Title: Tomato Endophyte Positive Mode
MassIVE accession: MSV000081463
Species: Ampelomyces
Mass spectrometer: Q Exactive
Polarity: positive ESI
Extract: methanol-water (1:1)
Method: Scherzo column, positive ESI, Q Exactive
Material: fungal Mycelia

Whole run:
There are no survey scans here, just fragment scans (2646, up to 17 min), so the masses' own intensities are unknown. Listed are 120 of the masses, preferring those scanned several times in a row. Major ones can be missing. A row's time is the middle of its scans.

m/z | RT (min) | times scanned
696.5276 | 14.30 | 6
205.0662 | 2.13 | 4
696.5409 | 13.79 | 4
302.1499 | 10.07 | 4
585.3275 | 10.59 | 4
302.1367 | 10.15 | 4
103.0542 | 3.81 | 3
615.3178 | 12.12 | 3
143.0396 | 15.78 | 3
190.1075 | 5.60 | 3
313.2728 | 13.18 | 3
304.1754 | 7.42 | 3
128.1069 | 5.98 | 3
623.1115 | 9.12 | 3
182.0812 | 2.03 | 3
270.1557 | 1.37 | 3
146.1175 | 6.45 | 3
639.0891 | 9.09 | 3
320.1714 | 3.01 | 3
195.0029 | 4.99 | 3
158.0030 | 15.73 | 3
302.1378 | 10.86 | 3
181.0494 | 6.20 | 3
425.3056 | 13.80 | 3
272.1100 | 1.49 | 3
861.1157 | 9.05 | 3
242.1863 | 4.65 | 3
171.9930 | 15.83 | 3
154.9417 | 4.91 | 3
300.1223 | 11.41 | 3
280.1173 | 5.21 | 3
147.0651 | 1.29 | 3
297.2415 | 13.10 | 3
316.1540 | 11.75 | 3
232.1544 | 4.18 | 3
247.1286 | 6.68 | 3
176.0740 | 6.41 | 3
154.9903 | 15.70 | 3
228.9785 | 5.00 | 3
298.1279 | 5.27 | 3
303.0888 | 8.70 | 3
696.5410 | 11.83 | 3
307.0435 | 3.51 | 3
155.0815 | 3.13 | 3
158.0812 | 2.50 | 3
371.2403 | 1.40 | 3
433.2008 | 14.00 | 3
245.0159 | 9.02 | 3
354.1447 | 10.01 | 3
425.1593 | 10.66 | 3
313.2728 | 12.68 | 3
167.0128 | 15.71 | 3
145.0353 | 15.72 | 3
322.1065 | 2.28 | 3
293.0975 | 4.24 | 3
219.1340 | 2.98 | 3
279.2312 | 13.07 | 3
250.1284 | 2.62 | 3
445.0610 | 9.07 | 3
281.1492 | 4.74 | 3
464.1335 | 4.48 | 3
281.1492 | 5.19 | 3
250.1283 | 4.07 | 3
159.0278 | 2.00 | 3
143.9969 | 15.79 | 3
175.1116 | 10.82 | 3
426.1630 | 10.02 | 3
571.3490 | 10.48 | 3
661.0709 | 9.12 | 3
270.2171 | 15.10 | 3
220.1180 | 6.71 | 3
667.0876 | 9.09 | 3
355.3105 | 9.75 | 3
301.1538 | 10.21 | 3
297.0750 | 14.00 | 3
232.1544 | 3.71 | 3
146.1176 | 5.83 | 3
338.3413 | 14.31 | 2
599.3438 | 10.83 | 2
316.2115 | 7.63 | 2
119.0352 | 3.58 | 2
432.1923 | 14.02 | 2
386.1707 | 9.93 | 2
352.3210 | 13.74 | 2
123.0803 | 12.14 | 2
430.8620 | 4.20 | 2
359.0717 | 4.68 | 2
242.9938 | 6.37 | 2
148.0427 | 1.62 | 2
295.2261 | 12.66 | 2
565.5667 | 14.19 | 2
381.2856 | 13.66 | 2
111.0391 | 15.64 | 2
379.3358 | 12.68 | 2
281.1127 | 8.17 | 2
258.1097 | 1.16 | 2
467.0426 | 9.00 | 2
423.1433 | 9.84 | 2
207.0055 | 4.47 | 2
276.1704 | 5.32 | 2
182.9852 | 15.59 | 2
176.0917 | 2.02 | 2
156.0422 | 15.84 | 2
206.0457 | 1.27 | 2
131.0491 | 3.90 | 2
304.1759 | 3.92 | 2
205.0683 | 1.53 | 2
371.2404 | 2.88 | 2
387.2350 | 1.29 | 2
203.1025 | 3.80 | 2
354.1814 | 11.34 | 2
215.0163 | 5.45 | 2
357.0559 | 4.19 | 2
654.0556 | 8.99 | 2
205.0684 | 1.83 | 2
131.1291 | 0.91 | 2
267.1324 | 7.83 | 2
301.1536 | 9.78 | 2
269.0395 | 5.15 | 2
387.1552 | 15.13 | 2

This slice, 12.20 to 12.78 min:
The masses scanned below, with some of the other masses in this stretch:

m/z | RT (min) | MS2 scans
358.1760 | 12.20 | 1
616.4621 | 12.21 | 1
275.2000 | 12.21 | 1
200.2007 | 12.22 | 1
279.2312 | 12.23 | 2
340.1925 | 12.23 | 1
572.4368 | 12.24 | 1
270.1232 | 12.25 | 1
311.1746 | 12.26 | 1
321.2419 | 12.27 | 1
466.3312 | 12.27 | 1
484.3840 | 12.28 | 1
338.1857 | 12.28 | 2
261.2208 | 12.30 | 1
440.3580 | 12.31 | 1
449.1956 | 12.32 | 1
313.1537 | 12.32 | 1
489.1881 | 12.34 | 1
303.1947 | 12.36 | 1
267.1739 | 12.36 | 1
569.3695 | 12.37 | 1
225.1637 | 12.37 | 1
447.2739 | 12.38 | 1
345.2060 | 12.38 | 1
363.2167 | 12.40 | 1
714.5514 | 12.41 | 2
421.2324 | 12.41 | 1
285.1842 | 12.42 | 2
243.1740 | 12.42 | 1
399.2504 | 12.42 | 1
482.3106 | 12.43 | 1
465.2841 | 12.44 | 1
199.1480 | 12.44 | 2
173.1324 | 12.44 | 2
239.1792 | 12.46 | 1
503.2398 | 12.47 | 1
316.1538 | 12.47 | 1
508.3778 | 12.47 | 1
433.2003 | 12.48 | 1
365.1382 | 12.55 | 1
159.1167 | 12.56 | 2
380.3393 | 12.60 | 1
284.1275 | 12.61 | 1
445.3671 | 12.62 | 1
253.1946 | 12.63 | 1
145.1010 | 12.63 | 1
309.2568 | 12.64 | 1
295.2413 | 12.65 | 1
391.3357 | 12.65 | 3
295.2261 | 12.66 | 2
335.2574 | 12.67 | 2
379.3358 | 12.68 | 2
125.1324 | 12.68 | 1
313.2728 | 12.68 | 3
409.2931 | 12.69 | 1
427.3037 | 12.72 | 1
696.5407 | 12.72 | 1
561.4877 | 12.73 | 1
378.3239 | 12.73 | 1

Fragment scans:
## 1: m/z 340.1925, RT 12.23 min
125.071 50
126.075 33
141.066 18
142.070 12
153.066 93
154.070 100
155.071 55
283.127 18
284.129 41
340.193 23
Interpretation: Ion formula probably C20H24N3O2+. What was isolated is the M+2 isotope of that ion.

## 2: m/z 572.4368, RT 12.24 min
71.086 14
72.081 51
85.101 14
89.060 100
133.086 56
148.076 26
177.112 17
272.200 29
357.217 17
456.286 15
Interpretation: Ion formula C28H62NO10+; adduct and structure open. (p = 0.99).
Annotated peaks:
  71.086 = C5H11+
  85.101 = C6H13+
  89.060 = C4H9O2+
  133.086 = C6H13O3+
  177.112 = C8H17O4+
  272.200 = C18H26NO+

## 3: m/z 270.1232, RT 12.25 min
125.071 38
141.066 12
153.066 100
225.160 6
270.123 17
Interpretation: Likely formula C15H15N3O2 ([M+H]+, ion C15H16N3O2+). (p = 0.75).
Annotated peaks:
  125.071 = C6H9N2O+
  141.066 = C6H9N2O2+
  153.066 = C7H9N2O2+
  270.123 = C15H16N3O2+ precursor

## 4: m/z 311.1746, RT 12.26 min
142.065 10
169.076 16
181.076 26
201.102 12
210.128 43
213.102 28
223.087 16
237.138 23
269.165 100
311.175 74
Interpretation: Likely formula C19H22N2O2 ([M+H]+, ion C19H23N2O2+). (p = 0.82).
Annotated peaks:
  142.065 = C10H8N+
  169.076 = C11H9N2+
  181.076 = C12H9N2+
  201.102 = C12H13N2O+
  210.128 = C15H16N+
  213.102 = C13H13N2O+ (C6H10O lost)
  223.087 = C14H11N2O+ (C5H12O lost)
  237.138 = C16H17N2+ (C3H6O2 lost)
  269.165 = C17H21N2O+ (C2H2O lost)
  311.175 = C19H23N2O2+ precursor

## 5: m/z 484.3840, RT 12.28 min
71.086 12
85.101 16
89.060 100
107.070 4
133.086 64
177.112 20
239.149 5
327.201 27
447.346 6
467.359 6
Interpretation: Tentatively CCCCCCCCCCOCCOCCOCCOCCOCCOCCOCCO or a related isomer (C24H50O8, [M+NH4]+). (p = 0.66). Likely class: Organooxygen compounds.
Annotated peaks:
  71.086 = C5H11+
  85.101 = C6H13+
  89.060 = C4H9O2+
  107.070 = C4H11O3+
  133.086 = C6H13O3+
  177.112 = C8H17O4+
  239.149 = C10H23O6+
  327.201 = C14H31O8+
  467.359 = C24H51O8+ (NH3 lost)

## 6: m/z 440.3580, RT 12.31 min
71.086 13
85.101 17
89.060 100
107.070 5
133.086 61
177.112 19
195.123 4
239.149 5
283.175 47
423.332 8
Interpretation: Tentatively CCCCCCCCCCOCCOCCOCCOCCOCCOCCO or a related isomer (C22H46O7, [M+NH4]+). (p = 0.62). Likely class: Organooxygen compounds.
Annotated peaks:
  71.086 = C5H11+
  85.101 = C6H13+
  89.060 = C4H9O2+
  107.070 = C4H11O3+
  133.086 = C6H13O3+
  177.112 = C8H17O4+
  195.123 = C8H19O5+
  239.149 = C10H23O6+
  283.175 = C12H27O7+
  423.332 = C22H47O7+ (NH3 lost)

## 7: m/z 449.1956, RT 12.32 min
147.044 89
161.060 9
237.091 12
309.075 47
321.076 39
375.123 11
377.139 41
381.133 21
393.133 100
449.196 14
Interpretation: Ion formula C27H29O6+; adduct and structure open. (p = 1.00).
Annotated peaks:
  147.044 = C9H7O2+
  161.060 = C10H9O2+
  237.091 = C16H13O2+
  309.075 = C18H13O5+
  321.076 = C19H13O5+
  375.123 = C23H19O5+ (C4H10O lost)
  377.139 = C23H21O5+ (C4H8O lost)
  381.133 = C22H21O6+ (C5H8 lost)
  393.133 = C23H21O6+ (C4H8 lost)
  449.196 = C27H29O6+ precursor

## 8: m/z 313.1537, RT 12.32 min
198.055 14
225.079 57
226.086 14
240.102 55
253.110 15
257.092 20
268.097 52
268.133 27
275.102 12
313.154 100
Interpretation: Formula C18H20N2O3 ([M+H]+), rings plus double bonds: 10. No structure assigned.
Annotated peaks:
  198.055 = C12H8NO2+
  225.079 = C14H11NO2+•
  226.086 = C14H12NO2+ (C4H9NO lost)
  240.102 = C15H14NO2+ (C3H7NO lost)
  253.110 = C16H15NO2+•
  257.092 = C14H13N2O3+ (C4H8 lost)
  268.097 = C16H14NO3+ (C2H7N lost)
  268.133 = C17H18NO2+ (CH3NO lost)
  313.154 = C18H21N2O3+ precursor

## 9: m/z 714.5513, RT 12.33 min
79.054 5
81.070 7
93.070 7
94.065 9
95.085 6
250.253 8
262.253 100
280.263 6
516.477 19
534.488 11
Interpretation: A weak lead: HexCer 34:2;O3, C40H75NO9, [M+H]+. (p = 0.62).
Annotated peaks:
  79.054 = C6H7+
  81.070 = C6H9+
  93.070 = C7H9+
  94.065 = C6H8N+
  95.085 = C7H11+
  250.253 = C17H32N+
  262.253 = C18H32N+
  280.263 = C18H34NO+
  516.477 = C34H62NO2+
  534.488 = C34H64NO3+

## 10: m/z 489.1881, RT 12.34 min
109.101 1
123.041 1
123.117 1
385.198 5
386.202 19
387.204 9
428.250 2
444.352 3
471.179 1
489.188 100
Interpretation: Low-mass fragments fit 123.117 C9H15+, 109.101 C8H13+. Formula: undetermined. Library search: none.

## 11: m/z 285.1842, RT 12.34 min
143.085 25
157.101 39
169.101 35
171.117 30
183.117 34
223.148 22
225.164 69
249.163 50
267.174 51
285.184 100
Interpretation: Ion formula C19H25O2+; adduct and structure open. (p = 1.00).
Annotated peaks:
  143.085 = C11H11+
  157.101 = C12H13+
  169.101 = C13H13+
  171.117 = C13H15+
  183.117 = C14H15+
  223.148 = C17H19+ (C2H6O2 lost)
  225.164 = C17H21+ (C2H4O2 lost)
  249.163 = C19H21+ (2 H2O lost)
  267.174 = C19H23O+ (H2O lost)
  285.184 = C19H25O2+ precursor

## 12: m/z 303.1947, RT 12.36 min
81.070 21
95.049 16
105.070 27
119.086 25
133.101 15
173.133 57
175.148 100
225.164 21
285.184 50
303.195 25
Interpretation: Ion formula C19H27O3+; adduct and structure open. (p = 0.99).
Annotated peaks:
  81.070 = C6H9+
  95.049 = C6H7O+
  105.070 = C8H9+
  119.086 = C9H11+
  133.101 = C10H13+
  173.133 = C13H17+
  175.148 = C13H19+
  225.164 = C17H21+ (C2H6O3 lost)
  285.184 = C19H25O2+ (H2O lost)
  303.195 = C19H27O3+ precursor

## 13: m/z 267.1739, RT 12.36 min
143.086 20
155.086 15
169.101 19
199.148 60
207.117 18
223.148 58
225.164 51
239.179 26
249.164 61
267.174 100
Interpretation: Ion formula C19H23O+; adduct and structure open. (p = 1.00).
Annotated peaks:
  143.086 = C11H11+
  155.086 = C12H11+
  169.101 = C13H13+ (C6H10O lost)
  199.148 = C15H19+ (C4H4O lost)
  207.117 = C16H15+ (C3H8O lost)
  223.148 = C17H19+ (C2H4O lost)
  225.164 = C17H21+ (C2H2O lost)
  239.179 = C18H23+ (CO lost)
  249.164 = C19H21+ (H2O lost)
  267.174 = C19H23O+ precursor

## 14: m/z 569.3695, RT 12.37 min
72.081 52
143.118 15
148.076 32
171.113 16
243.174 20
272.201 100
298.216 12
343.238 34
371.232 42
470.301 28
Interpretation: Likely formula C32H48N4O5 ([M+H]+, ion C32H49N4O5+). A better scan would help confirm this. (p = 0.72).
Annotated peaks:
  72.081 = C4H10N+
  143.118 = C7H15N2O+
  148.076 = C9H10NO+
  171.113 = C8H15N2O2+
  243.174 = C17H23O+
  272.201 = C18H26NO+
  298.216 = C20H28NO+
  343.238 = C21H31N2O2+
  371.232 = C22H31N2O3+
  470.301 = C27H40N3O4+ (C5H9NO lost)
Chance of each structure for C32H48N4O5 [M+H]+:
  CC(C)=CCCC(C)=CCc1cc(CC2NC(=O)C(C(C)C)NC(=O)C(C(C)C)NC(=O)C(C)NC2=O)ccc1O (in silico), p=11%
  not listed, p=89%

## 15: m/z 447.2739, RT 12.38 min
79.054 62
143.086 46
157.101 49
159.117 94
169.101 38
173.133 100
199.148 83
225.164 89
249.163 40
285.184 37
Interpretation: Likely formula C26H38O6 ([M+H]+, ion C26H39O6+). (p = 0.93). Likely class: Lactones.
Annotated peaks:
  79.054 = C6H7+
  143.086 = C11H11+
  157.101 = C12H13+
  159.117 = C12H15+
  169.101 = C13H13+
  173.133 = C13H17+
  199.148 = C15H19+
  225.164 = C17H21+
  285.184 = C19H25O2+
Chance of each structure:
  CCC(C)C(=O)OC1CC(C)C=C2C=CC(C)C(CCC3CC(OC(C)=O)CC(=O)O3)C21 as [M+H]+, p=16%
  CC(=O)CCC(C)C(=O)OC1CC(C)C=C2C=CC(C)C(CCC3CC(O)CC(=O)O3)C21 as [M+H]+, p=7%
  CCC(C)C(=O)OC1CC(C)C(C(C)=O)=C2C=CC(C)C(CCC3CC(O)CC(=O)O3)C21 as [M+H]+, p=6%
  CCC(C)C(=O)OC1CC(C)C=C2C(O)CC(C)C(CCC3CC(OC(C)=O)CC(=O)O3)C21 as [M+H-H2O]+, p=5%
  CCC(C)C(=O)OC1CC(C)C=C2C=CC(C)C(CCC(CC(O)CC(=O)O)OC(C)=O)C21 as [M+H-H2O]+, p=3%
  not listed, p=63%

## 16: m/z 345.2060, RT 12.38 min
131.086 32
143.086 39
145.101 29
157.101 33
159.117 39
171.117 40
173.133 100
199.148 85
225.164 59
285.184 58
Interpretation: Ion formula C21H29O4+; adduct and structure open. (p = 1.00).
Annotated peaks:
  131.086 = C10H11+
  143.086 = C11H11+
  145.101 = C11H13+
  157.101 = C12H13+
  159.117 = C12H15+
  171.117 = C13H15+
  173.133 = C13H17+
  199.148 = C15H19+
  225.164 = C17H21+
  285.184 = C19H25O2+ (C2H4O2 lost)

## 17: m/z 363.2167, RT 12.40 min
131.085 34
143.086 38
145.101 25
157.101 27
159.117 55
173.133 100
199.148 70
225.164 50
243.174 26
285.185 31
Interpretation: Likely formula C21H30O5 ([M+H]+, ion C21H31O5+). (p = 0.82).
Annotated peaks:
  131.085 = C10H11+
  143.086 = C11H11+
  145.101 = C11H13+
  157.101 = C12H13+
  159.117 = C12H15+
  173.133 = C13H17+
  199.148 = C15H19+
  225.164 = C17H21+
  243.174 = C17H23O+
  285.185 = C19H25O2+ (C2H6O3 lost)
Chance of each structure for C21H30O5 [M+H]+:
  CC(=O)OC1CC(C)C=C2C=CC(C)C(CCC3CC(O)CC(=O)O3)C21, p=24%
  CC(=O)OC1CC(=O)OC(CCC2C(C)C=CC3=CC(C)CC(O)C32)C1 (in silico), p=4%
  not listed, p=72%

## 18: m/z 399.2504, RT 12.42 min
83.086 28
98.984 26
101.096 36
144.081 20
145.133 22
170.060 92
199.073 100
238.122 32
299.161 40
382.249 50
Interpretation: Low-mass fragments fit 145.133 C7H17N2O+, 144.081 C10H10N+, 101.096 C6H13O+, 83.086 C6H11+. Tentative formulas, best first: C21H31N6O2+, score 0.15. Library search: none.

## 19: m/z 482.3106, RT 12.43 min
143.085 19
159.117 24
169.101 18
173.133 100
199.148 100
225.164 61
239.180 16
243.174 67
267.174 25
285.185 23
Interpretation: Ion formula C26H44NO7+; adduct and structure open. Another ion of the same compound would help confirm this. (p = 0.93).
Annotated peaks:
  143.085 = C11H11+
  159.117 = C12H15+
  169.101 = C13H13+
  173.133 = C13H17+
  199.148 = C15H19+
  225.164 = C17H21+
  239.180 = C18H23+
  243.174 = C17H23O+

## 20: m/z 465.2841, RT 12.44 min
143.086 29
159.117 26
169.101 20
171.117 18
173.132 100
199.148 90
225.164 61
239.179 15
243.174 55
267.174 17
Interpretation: [M+H]+ of C26H40O7; probably CCC(C)C(=O)OC1CC(C)C=C2C(O)CC(C)C(CCC3CC(OC(C)=O)CC(=O)O3)C21 or a near isomer. (p = 0.77).
Annotated peaks:
  143.086 = C11H11+
  159.117 = C12H15+
  169.101 = C13H13+
  171.117 = C13H15+
  173.132 = C13H17+
  199.148 = C15H19+
  225.164 = C17H21+
  239.179 = C18H23+
  243.174 = C17H23O+
Chance of each structure for C26H40O7 [M+H]+:
  CCC(C)C(=O)OC1CC(C)C=C2C(O)CC(C)C(CCC3CC(OC(C)=O)CC(=O)O3)C21, p=50%
  CCC(C)C(=O)OC1CC(C)C=C2C=CC(C)C(CCC(CC(O)CC(=O)O)OC(C)=O)C21, p=19%
  not listed, p=31%

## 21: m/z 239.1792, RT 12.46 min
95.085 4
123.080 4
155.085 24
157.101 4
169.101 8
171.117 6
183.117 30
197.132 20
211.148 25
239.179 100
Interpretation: Ion formula probably C18H23+. (p = 0.77).
Annotated peaks:
  95.085 = C7H11+
  155.085 = C12H11+ (C6H12 lost)
  157.101 = C12H13+ (C6H10 lost)
  169.101 = C13H13+ (C5H10 lost)
  171.117 = C13H15+ (C5H8 lost)
  183.117 = C14H15+ (C4H8 lost)
  197.132 = C15H17+ (C3H6 lost)
  211.148 = C16H19+ (C2H4 lost)
  239.179 = C18H23+ precursor

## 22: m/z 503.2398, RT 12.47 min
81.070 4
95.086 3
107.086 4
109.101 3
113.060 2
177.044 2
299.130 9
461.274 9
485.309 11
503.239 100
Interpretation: Appears at about the same time as scan 20, and together they fit one molecule, C26H40O7, as [M+H]+ there and [M+K]+ here. From this scan alone: Low-mass fragments fit 113.060 C6H9O2+, 109.101 C8H13+, 107.086 C8H11+, 95.086 C7H11+, 81.070 C6H9+. Formula: undetermined. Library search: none.

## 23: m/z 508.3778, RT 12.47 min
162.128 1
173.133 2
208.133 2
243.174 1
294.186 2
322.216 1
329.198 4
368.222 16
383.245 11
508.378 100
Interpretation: Ion formula probably C33H50NO3+. (p = 0.59).
Annotated peaks:
  162.128 = C11H16N+
  173.133 = C13H17+
  208.133 = C12H18NO2+
  243.174 = C17H23O+
  294.186 = C20H24NO+
  322.216 = C22H28NO+
  329.198 = C20H27NO3+•
  368.222 = C23H30NO3+
  383.245 = C24H33NO3+•
  508.378 = C33H50NO3+ precursor

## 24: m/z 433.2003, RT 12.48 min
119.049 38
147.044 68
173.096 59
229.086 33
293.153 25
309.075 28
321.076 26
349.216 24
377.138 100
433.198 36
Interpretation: Ion formula C27H29O5+; adduct and structure open. (p = 0.99).
Annotated peaks:
  119.049 = C8H7O+
  147.044 = C9H7O2+
  173.096 = C12H13O+
  229.086 = C14H13O3+
  293.153 = C20H21O2+
  309.075 = C18H13O5+
  321.076 = C19H13O5+
  349.216 = C24H29O2+ (C3O3 lost)
  377.138 = C23H21O5+ (C4H8 lost)
  433.198 = C27H29O5+ precursor

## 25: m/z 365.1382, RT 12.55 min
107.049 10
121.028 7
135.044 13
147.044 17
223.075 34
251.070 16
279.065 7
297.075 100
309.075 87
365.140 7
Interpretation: Likely formula C22H20O5 ([M+H]+, ion C22H21O5+). (p = 0.99).
Annotated peaks:
  107.049 = C7H7O+
  121.028 = C7H5O2+
  135.044 = C8H7O2+
  147.044 = C9H7O2+
  223.075 = C15H11O2+
  251.070 = C16H11O3+
  279.065 = C17H11O4+ (C5H10O lost)
  297.075 = C17H13O5+ (C5H8 lost)
  309.075 = C18H13O5+ (C4H8 lost)
  365.140 = C22H21O5+ precursor

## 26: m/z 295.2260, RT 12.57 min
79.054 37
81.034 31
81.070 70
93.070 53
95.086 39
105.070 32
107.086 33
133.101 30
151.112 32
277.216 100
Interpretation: Ion formula C18H31O3+; adduct and structure open. (p = 1.00).
Annotated peaks:
  79.054 = C6H7+
  81.034 = C5H5O+
  81.070 = C6H9+
  93.070 = C7H9+
  95.086 = C7H11+
  105.070 = C8H9+
  107.086 = C8H11+
  133.101 = C10H13+
  151.112 = C10H15O+
  277.216 = C18H29O2+ (H2O lost)

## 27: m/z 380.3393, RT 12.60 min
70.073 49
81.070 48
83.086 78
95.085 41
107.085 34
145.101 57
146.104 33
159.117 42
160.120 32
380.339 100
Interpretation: Ion formula C28H43+; adduct and structure open. (p = 0.98) Likely class: Steroids and steroid derivatives. What was isolated is the M+1 isotope of that ion.

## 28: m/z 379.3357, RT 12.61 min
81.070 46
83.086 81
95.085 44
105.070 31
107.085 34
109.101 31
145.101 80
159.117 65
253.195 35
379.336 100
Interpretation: Ion formula C28H43+; adduct and structure open. (p = 0.92). Likely class: Steroids and steroid derivatives.
Annotated peaks:
  81.070 = C6H9+
  83.086 = C6H11+
  95.085 = C7H11+
  105.070 = C8H9+
  107.085 = C8H11+
  109.101 = C8H13+
  145.101 = C11H13+
  159.117 = C12H15+
  253.195 = C19H25+
  379.336 = C28H43+ precursor

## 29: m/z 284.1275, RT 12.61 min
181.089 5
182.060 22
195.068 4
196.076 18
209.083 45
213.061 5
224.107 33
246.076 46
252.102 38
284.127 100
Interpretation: Ion formula C17H18NO3+; adduct and structure open. (p = 1.00).
Annotated peaks:
  181.089 = C13H11N+•
  182.060 = C12H8NO+
  196.076 = C13H10NO+ (C4H8O2 lost)
  209.083 = C14H11NO+•
  224.107 = C15H14NO+ (C2H4O2 lost)
  252.102 = C16H14NO2+ (CH4O lost)
  284.127 = C17H18NO3+ precursor

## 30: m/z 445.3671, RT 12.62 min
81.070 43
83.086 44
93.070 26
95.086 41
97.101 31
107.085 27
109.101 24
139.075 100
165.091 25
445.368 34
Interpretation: Ion formula C29H49O3+; adduct and structure open. (p = 0.98).
Annotated peaks:
  81.070 = C6H9+
  83.086 = C6H11+
  93.070 = C7H9+
  95.086 = C7H11+
  97.101 = C7H13+
  107.085 = C8H11+
  109.101 = C8H13+
  139.075 = C8H11O2+
  165.091 = C10H13O2+
  445.368 = C29H49O3+ precursor

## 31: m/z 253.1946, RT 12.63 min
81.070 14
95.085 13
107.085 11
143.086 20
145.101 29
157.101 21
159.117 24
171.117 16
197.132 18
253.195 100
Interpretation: Ion formula C19H25+; adduct and structure open. (p = 1.00).
Annotated peaks:
  81.070 = C6H9+
  95.085 = C7H11+
  107.085 = C8H11+
  143.086 = C11H11+
  145.101 = C11H13+
  157.101 = C12H13+ (C7H12 lost)
  159.117 = C12H15+ (C7H10 lost)
  171.117 = C13H15+ (C6H10 lost)
  197.132 = C15H17+ (C4H8 lost)
  253.195 = C19H25+ precursor

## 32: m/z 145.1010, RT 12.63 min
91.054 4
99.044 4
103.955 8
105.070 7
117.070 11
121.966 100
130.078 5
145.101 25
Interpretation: Ion formula probably C11H13+. May be an in-source fragment. Some main peaks are unassigned, so the spectrum may be mixed.

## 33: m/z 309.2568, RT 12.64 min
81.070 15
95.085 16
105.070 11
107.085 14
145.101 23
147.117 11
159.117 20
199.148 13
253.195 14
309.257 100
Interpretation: Likely formula C23H36O2 ([M+H-2H2O]+, ion C23H33+). (p = 0.74).
Annotated peaks:
  81.070 = C6H9+
  95.085 = C7H11+
  105.070 = C8H9+
  107.085 = C8H11+
  145.101 = C11H13+
  147.117 = C11H15+
  159.117 = C12H15+
  199.148 = C15H19+
  253.195 = C19H25+ (C4H8 lost)
  309.257 = C23H33+ precursor

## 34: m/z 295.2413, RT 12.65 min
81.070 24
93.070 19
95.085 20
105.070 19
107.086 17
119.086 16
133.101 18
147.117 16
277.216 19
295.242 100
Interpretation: Low-mass fragments fit 147.117 C11H15+, 133.101 C10H13+, 119.086 C9H11+, 107.086 C8H11+, 105.070 C8H9+, 95.085 C7H11+, 93.070 C7H9+, 81.070 C6H9+. Formula: undetermined. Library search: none.

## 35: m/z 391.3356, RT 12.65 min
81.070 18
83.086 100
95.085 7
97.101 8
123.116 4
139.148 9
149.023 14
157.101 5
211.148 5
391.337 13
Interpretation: Ion formula probably C29H43+. (p = 0.78).
Annotated peaks:
  81.070 = C6H9+
  83.086 = C6H11+
  95.085 = C7H11+
  97.101 = C7H13+
  123.116 = C9H15+
  139.148 = C10H19+
  157.101 = C12H13+
  211.148 = C16H19+
  391.337 = C29H43+ precursor

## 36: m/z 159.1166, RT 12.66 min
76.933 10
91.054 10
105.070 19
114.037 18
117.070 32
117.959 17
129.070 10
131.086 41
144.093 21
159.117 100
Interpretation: Ion formula C12H15+; adduct and structure open. May be an in-source fragment. (p = 1.00).
Annotated peaks:
  91.054 = C7H7+ (C5H8 lost)
  105.070 = C8H9+ (C4H6 lost)
  117.070 = C9H9+ (C3H6 lost)
  129.070 = C10H9+ (C2H6 lost)
  131.086 = C10H11+ (C2H4 lost)
  144.093 = C11H12+•
  159.117 = C12H15+ precursor

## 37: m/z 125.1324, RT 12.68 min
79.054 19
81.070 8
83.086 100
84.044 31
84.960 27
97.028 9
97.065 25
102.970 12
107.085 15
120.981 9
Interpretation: Ion formula probably C9H17+.

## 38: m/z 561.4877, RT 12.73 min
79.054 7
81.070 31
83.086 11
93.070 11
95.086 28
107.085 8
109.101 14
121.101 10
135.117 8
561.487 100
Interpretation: Ion formula C36H65O4+; adduct and structure open. (p = 1.00). Likely class: Fatty Acyls.
Annotated peaks:
  79.054 = C6H7+
  81.070 = C6H9+
  83.086 = C6H11+
  93.070 = C7H9+
  95.086 = C7H11+
  107.085 = C8H11+
  109.101 = C8H13+
  121.101 = C9H13+
  135.117 = C10H15+
  561.487 = C36H65O4+ precursor

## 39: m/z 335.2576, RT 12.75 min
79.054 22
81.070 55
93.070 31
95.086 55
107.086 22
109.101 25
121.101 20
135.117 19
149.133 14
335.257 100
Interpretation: Ion formula C21H35O3+; adduct and structure open. (p = 1.00).
Annotated peaks:
  79.054 = C6H7+
  81.070 = C6H9+
  93.070 = C7H9+
  95.086 = C7H11+
  107.086 = C8H11+
  109.101 = C8H13+
  121.101 = C9H13+
  135.117 = C10H15+
  149.133 = C11H17+
  335.257 = C21H35O3+ precursor

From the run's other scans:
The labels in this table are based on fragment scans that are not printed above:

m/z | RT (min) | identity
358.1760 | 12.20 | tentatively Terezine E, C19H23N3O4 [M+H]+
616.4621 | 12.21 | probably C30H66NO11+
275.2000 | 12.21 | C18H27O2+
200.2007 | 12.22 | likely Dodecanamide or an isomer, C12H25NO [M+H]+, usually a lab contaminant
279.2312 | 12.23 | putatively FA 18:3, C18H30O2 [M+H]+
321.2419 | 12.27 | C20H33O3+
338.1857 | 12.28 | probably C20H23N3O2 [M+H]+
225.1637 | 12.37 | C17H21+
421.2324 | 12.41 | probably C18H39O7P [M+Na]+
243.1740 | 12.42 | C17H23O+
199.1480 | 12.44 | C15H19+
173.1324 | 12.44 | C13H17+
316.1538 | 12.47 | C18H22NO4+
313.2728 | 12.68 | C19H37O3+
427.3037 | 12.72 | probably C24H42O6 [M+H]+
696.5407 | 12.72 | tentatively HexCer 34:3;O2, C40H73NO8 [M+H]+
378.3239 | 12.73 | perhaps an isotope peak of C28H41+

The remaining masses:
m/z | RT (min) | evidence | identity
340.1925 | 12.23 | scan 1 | perhaps an isotope peak of C20H24N3O2+
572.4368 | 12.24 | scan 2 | C28H62NO10+
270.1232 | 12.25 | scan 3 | probably C15H15N3O2 [M+H]+
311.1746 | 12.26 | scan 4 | probably C19H22N2O2 [M+H]+
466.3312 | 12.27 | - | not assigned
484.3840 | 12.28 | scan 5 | tentatively CCCCCCCCCCOCCOCCOCCOCCOCCOCCOCCO or an isomer, C24H50O8 [M+NH4]+, usually a lab contaminant
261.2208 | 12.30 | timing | probably [M+H-H2O]+ of the molecule that gives 279.2312 (putatively FA 18:3)
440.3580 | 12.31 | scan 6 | tentatively CCCCCCCCCCOCCOCCOCCOCCOCCOCCO or an isomer, C22H46O7 [M+NH4]+, usually a lab contaminant
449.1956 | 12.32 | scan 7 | C27H29O6+
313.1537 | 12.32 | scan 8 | probably C18H20N2O3 [M+H]+
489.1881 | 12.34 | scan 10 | not assigned
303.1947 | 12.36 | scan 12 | C19H27O3+
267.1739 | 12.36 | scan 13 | C19H23O+
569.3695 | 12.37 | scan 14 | probably C32H48N4O5 [M+H]+
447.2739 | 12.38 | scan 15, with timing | probably [M+H-H2O]+ of the molecule that gives 465.2841 (C26H40O7)
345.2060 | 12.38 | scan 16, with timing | probably [M+H-H2O]+ of the molecule that gives 363.2167 (C21H30O5)
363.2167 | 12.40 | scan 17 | probably C21H30O5 [M+H]+
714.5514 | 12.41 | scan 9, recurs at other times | tentatively HexCer 34:2;O3, C40H75NO9 [M+H]+ (perhaps background, or a peak's tail)
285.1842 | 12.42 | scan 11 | C19H25O2+
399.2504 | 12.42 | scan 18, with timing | probably [M+H]+ of the molecule that gives 421.2324 (C18H39O7P)
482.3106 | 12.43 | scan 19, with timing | probably [M+NH4]+ of the molecule that gives 465.2841 (C26H40O7)
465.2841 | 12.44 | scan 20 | likely CCC(C)C(=O)OC1CC(C)C=C2C(O)CC(C)C(CCC3CC(OC(C)=O)CC(=O)O3)C21 or an isomer, C26H40O7 [M+H]+
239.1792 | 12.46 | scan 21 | tentatively C18H23+
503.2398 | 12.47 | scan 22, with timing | probably [M+K]+ of the molecule that gives 465.2841 (C26H40O7)
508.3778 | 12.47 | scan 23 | tentatively C33H50NO3+
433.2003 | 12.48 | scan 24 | C27H29O5+
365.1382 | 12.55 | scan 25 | probably C22H20O5 [M+H]+
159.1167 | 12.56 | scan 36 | C12H15+
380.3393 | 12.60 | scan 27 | perhaps an isotope peak of C28H43+
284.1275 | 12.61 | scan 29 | C17H18NO3+
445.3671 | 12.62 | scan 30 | C29H49O3+
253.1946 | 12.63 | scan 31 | C19H25+
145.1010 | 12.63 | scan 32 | tentatively C11H13+ (the spectrum may be mixed)
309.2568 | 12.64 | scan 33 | probably C23H36O2 [M+H-2H2O]+
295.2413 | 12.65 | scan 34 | not assigned
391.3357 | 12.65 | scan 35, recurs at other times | tentatively C29H43+ (perhaps background, or a peak's tail)
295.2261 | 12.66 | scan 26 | C18H31O3+
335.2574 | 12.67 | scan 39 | C21H35O3+
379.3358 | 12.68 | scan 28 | C28H43+
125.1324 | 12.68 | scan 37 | tentatively C9H17+
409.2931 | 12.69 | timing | probably [M+H-H2O]+ of the molecule that gives 427.3037 (C24H42O6)
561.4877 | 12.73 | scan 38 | C36H65O4+

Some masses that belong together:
- At 12.23 min, 2 masses probably come from one molecule, putatively FA 18:3 (C18H30O2): 279.2312 [M+H]+ and 261.2208 [M+H-H2O]+.
- At 12.40 min, 2 masses probably come from one molecule, C21H30O5: 363.2167 [M+H]+ and 345.2060 [M+H-H2O]+.
- At 12.41 min, 2 masses probably come from one molecule, C18H39O7P: 421.2324 [M+Na]+ and 399.2504 [M+H]+.
- At 12.44 min, 4 masses probably come from one molecule, likely CCC(C)C(=O)OC1CC(C)C=C2C(O)CC(C)C(CCC3CC(OC(C)=O)CC(=O)O3)C21 or an isomer (C26H40O7): 465.2841 [M+H]+, 482.3106 [M+NH4]+, 503.2398 [M+K]+ and 447.2739 [M+H-H2O]+.
- At 12.72 min, 2 masses probably come from one molecule, C24H42O6: 427.3037 [M+H]+ and 409.2931 [M+H-H2O]+.